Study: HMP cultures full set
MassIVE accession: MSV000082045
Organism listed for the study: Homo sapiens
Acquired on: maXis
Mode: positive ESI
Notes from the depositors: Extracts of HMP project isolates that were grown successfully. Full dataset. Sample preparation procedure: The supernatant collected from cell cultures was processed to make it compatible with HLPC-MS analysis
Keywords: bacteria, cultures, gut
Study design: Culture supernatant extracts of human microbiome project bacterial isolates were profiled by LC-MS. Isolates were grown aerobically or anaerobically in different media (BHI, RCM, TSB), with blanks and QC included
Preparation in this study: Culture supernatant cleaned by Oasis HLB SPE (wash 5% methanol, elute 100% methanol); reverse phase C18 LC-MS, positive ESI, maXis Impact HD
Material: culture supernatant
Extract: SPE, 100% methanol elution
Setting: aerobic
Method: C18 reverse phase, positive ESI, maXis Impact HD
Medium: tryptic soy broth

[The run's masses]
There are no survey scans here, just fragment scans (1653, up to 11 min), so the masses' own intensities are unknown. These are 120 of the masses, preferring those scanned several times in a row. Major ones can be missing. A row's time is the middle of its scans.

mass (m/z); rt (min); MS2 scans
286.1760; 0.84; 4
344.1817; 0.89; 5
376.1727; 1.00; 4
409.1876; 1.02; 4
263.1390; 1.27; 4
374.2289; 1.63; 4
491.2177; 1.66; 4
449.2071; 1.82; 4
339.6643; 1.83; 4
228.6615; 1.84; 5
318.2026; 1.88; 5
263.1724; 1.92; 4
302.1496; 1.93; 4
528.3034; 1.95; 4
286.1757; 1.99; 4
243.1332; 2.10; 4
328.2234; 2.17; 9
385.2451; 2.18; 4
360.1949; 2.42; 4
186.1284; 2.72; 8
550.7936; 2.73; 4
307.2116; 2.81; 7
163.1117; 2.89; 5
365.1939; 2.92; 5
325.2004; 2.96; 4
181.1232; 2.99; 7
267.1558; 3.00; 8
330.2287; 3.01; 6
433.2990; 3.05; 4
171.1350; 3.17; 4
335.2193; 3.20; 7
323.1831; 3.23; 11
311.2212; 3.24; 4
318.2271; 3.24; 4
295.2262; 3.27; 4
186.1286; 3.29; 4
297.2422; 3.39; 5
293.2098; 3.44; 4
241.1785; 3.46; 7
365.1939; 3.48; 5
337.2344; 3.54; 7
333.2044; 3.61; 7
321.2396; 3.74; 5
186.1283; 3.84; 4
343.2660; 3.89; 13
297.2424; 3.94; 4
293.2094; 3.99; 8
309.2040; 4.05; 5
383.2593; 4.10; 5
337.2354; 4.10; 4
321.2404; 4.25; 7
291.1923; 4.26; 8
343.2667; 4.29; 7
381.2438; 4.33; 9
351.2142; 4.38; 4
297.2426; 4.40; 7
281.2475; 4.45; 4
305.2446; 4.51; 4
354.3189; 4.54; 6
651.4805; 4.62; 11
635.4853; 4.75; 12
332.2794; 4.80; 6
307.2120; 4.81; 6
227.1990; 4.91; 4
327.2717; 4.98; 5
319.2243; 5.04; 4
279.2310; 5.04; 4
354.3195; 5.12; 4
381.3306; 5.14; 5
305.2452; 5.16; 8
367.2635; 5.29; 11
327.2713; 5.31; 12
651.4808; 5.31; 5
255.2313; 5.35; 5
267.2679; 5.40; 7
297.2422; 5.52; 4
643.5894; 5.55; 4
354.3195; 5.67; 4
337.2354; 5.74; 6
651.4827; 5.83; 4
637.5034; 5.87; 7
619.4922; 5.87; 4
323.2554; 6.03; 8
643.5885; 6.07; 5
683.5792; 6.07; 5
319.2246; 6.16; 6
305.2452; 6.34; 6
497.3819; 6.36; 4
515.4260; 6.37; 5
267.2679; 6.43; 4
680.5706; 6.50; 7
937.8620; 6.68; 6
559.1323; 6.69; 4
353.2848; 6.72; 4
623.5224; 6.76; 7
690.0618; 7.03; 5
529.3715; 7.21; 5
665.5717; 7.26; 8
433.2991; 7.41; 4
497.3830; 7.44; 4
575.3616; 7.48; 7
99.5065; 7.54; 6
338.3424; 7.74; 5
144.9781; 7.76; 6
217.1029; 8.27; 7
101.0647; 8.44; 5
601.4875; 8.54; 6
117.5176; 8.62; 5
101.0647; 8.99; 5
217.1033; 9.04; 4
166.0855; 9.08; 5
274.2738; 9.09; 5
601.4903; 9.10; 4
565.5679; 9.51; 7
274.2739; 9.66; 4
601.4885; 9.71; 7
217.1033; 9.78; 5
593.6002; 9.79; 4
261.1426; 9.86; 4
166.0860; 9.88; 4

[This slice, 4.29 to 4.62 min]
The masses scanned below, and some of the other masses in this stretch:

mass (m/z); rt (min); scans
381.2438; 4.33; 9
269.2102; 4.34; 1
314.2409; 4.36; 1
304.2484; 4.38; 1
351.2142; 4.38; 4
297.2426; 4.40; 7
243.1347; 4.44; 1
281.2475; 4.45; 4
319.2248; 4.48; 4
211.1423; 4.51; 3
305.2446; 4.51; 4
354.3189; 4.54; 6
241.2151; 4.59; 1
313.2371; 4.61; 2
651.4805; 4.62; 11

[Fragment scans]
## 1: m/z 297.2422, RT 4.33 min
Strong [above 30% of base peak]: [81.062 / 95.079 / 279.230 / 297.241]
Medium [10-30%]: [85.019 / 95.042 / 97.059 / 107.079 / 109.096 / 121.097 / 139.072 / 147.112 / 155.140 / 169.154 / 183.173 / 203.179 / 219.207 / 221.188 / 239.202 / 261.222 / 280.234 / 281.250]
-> Tentatively the lipid FA 18:2;O (C18H32O3, [M+H]+). Some main peaks are unassigned, so the spectrum may be mixed.

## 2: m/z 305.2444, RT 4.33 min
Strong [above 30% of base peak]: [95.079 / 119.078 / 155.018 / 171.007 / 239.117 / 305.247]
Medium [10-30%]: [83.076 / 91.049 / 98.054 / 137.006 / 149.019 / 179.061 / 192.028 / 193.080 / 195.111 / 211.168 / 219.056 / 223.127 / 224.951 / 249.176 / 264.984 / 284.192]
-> Ion formula probably C18H34NaO2+. Another ion of the same compound would help confirm this. Some main peaks are unassigned, so the spectrum may be mixed.

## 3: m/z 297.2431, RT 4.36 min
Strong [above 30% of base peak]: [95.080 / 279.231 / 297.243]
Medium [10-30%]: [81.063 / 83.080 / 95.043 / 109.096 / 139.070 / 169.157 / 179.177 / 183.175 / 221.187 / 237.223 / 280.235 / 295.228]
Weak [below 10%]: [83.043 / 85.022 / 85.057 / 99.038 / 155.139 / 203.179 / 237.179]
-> Tentatively the lipid FA 18:2;O (C18H32O3, [M+H]+).

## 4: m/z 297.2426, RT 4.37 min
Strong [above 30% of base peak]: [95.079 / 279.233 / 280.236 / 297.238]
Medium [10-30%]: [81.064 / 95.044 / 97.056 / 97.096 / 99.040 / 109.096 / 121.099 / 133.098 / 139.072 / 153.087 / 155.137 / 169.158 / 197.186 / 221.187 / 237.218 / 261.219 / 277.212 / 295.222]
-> Composition C18H33O3+; not identified further. Some main peaks are unassigned, so the spectrum may be mixed.

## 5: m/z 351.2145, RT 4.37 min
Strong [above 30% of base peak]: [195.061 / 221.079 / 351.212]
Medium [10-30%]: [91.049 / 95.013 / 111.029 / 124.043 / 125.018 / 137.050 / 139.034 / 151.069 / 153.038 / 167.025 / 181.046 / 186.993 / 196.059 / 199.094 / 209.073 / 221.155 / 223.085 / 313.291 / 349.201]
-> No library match. Formula: undetermined. Low-mass fragments fit 95.013 C5H3O2+.

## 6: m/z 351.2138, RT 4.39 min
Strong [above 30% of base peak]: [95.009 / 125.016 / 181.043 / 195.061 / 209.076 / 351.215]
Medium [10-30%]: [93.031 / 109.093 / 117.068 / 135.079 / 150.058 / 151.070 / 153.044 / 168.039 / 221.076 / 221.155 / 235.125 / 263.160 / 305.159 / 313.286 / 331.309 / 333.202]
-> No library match. Formula: undetermined. Mass differences fit H2O to 333.202. Low-mass fragments fit 168.039 C6H6N3O3+.

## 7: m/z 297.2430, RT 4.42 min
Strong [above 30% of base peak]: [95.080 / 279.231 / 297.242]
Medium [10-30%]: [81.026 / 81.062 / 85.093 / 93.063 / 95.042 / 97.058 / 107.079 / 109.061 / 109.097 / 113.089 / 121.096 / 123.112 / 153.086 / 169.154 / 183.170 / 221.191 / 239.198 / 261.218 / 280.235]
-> Tentatively the lipid FA 18:2;O (C18H32O3, [M+H]+). Some main peaks are unassigned, so the spectrum may be mixed.

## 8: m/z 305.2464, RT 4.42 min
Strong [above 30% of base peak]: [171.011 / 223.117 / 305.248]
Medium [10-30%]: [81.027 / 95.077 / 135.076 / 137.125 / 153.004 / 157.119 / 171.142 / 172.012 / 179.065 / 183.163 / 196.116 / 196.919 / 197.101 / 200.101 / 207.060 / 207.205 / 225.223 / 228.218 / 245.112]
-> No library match. Formula: undetermined.

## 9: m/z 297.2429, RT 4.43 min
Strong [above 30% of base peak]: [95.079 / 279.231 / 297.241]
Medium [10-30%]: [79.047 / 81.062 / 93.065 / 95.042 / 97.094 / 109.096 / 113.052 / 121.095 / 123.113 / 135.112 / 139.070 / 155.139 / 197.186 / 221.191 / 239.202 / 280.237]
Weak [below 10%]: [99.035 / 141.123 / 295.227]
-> Composition C18H33O3+; not identified further. Some main peaks are unassigned, so the spectrum may be mixed.

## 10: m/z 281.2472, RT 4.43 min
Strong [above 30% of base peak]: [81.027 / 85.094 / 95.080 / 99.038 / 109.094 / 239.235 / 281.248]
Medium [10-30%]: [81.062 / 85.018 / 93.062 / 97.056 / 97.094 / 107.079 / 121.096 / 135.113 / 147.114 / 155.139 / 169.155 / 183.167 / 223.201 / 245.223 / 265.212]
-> Ion formula probably C18H33O2+. Some main peaks are unassigned, so the spectrum may be mixed.

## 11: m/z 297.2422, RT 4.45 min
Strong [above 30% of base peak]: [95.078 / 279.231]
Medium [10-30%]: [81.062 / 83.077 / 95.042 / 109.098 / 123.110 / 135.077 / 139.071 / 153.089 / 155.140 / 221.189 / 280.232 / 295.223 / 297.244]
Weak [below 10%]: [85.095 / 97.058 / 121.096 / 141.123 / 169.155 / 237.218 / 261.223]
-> Composition C18H33O3+; not identified further. Some main peaks are unassigned, so the spectrum may be mixed.

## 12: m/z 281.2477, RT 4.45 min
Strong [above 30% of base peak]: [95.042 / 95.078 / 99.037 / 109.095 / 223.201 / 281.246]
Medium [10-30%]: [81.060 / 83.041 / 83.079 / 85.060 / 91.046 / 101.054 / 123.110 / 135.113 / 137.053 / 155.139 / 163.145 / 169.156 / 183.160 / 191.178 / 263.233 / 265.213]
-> Ion formula probably C18H33O2+. Some main peaks are unassigned, so the spectrum may be mixed.

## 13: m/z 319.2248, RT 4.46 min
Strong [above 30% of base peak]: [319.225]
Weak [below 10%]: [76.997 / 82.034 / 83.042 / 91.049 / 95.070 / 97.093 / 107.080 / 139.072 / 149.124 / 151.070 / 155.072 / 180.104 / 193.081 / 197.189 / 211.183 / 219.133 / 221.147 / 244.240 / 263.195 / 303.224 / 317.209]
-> Comes out with scan 1, and together they fit one molecule, C18H32O3, as [M+H]+ there and [M+Na]+ here. That would make the ion C18H32NaO3+.

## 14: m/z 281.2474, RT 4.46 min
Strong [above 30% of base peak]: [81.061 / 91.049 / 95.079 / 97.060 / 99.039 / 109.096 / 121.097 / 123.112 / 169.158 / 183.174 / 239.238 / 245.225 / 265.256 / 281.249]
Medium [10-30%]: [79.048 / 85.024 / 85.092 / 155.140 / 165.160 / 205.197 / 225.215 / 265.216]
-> Ion formula probably C18H33O2+. Some main peaks are unassigned, so the spectrum may be mixed.

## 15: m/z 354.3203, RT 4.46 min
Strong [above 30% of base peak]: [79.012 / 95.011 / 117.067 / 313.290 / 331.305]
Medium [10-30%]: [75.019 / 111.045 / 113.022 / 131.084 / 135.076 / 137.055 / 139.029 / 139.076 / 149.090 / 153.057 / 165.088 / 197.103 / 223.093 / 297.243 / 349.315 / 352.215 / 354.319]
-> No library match. Formula: undetermined. Low-mass fragments fit 139.076 C8H11O2+, 111.045 C6H7O2+.

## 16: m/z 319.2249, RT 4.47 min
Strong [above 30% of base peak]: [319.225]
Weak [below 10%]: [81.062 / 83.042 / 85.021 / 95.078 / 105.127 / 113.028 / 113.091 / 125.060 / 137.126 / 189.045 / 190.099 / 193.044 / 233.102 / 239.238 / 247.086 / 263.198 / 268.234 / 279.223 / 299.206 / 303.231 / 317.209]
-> Elutes with scan 1, and the two masses fit one molecule, C18H32O3, as [M+H]+ there and [M+Na]+ here. So this ion is probably C18H32NaO3+.

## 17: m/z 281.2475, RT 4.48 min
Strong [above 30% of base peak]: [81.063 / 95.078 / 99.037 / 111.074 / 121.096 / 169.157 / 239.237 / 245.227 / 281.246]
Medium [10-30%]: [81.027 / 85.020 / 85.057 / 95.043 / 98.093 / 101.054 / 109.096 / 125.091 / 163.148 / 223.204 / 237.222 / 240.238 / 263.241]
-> Ion formula probably C18H33O2+. Some main peaks are unassigned, so the spectrum may be mixed.

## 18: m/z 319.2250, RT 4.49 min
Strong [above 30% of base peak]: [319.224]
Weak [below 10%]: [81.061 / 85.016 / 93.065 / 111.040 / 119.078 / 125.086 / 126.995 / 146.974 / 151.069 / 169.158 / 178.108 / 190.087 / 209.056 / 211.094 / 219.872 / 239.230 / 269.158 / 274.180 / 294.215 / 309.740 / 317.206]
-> Elutes with scan 1, and the two masses fit one molecule, C18H32O3, as [M+H]+ there and [M+Na]+ here. That would make the ion C18H32NaO3+.

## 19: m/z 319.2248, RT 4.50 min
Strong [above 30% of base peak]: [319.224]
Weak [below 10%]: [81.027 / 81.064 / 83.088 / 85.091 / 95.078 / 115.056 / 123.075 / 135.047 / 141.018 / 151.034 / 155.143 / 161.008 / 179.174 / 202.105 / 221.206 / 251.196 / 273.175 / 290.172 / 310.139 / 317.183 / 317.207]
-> Comes out with scan 1, and the two masses fit one molecule, C18H32O3, as [M+H]+ there and [M+Na]+ here. The ion is then C18H32NaO3+.

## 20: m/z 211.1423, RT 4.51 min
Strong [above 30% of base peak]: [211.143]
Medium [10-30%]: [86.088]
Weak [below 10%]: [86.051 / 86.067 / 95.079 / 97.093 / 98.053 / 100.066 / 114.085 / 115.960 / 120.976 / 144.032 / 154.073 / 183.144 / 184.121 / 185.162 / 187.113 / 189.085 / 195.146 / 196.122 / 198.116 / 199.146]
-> Ion formula probably C11H19N2O2+. A better scan would help confirm this.

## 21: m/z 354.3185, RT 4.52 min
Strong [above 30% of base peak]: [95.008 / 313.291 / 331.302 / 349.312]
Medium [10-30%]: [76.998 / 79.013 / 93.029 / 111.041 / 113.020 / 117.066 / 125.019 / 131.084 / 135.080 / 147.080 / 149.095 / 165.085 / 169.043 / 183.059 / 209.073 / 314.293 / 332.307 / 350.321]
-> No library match. Formula: undetermined.

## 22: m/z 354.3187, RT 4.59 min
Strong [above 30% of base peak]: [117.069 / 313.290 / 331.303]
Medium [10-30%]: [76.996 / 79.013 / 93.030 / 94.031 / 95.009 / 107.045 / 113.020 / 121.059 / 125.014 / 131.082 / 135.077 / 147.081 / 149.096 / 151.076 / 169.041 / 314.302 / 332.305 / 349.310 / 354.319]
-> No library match. Formula: undetermined.

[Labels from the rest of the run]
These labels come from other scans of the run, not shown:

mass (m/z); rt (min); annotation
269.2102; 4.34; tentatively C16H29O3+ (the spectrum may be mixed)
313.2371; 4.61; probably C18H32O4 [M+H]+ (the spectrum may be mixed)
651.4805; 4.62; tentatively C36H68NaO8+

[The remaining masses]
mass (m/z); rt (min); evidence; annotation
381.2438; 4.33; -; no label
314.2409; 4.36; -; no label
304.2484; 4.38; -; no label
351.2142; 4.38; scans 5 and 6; no label
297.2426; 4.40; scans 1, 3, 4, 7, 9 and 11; tentatively FA 18:2;O, C18H32O3 [M+H]+ (the spectrum may be mixed)
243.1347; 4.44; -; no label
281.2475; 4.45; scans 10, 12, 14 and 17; tentatively C18H33O2+ (the spectrum may be mixed)
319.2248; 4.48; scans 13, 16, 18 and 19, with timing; probably [M+Na]+ of the molecule that gives 297.2426 (tentatively FA 18:2;O)
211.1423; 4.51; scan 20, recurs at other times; tentatively C11H19N2O2+ (perhaps background, or a peak's tail)
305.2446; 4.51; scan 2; tentatively C18H34NaO2+ (the spectrum may be mixed)
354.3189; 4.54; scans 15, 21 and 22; no label
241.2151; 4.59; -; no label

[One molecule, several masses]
- At 4.40 min, 2 masses probably come from one molecule, tentatively FA 18:2;O (C18H32O3): 297.2426 [M+H]+ and 319.2248 [M+Na]+.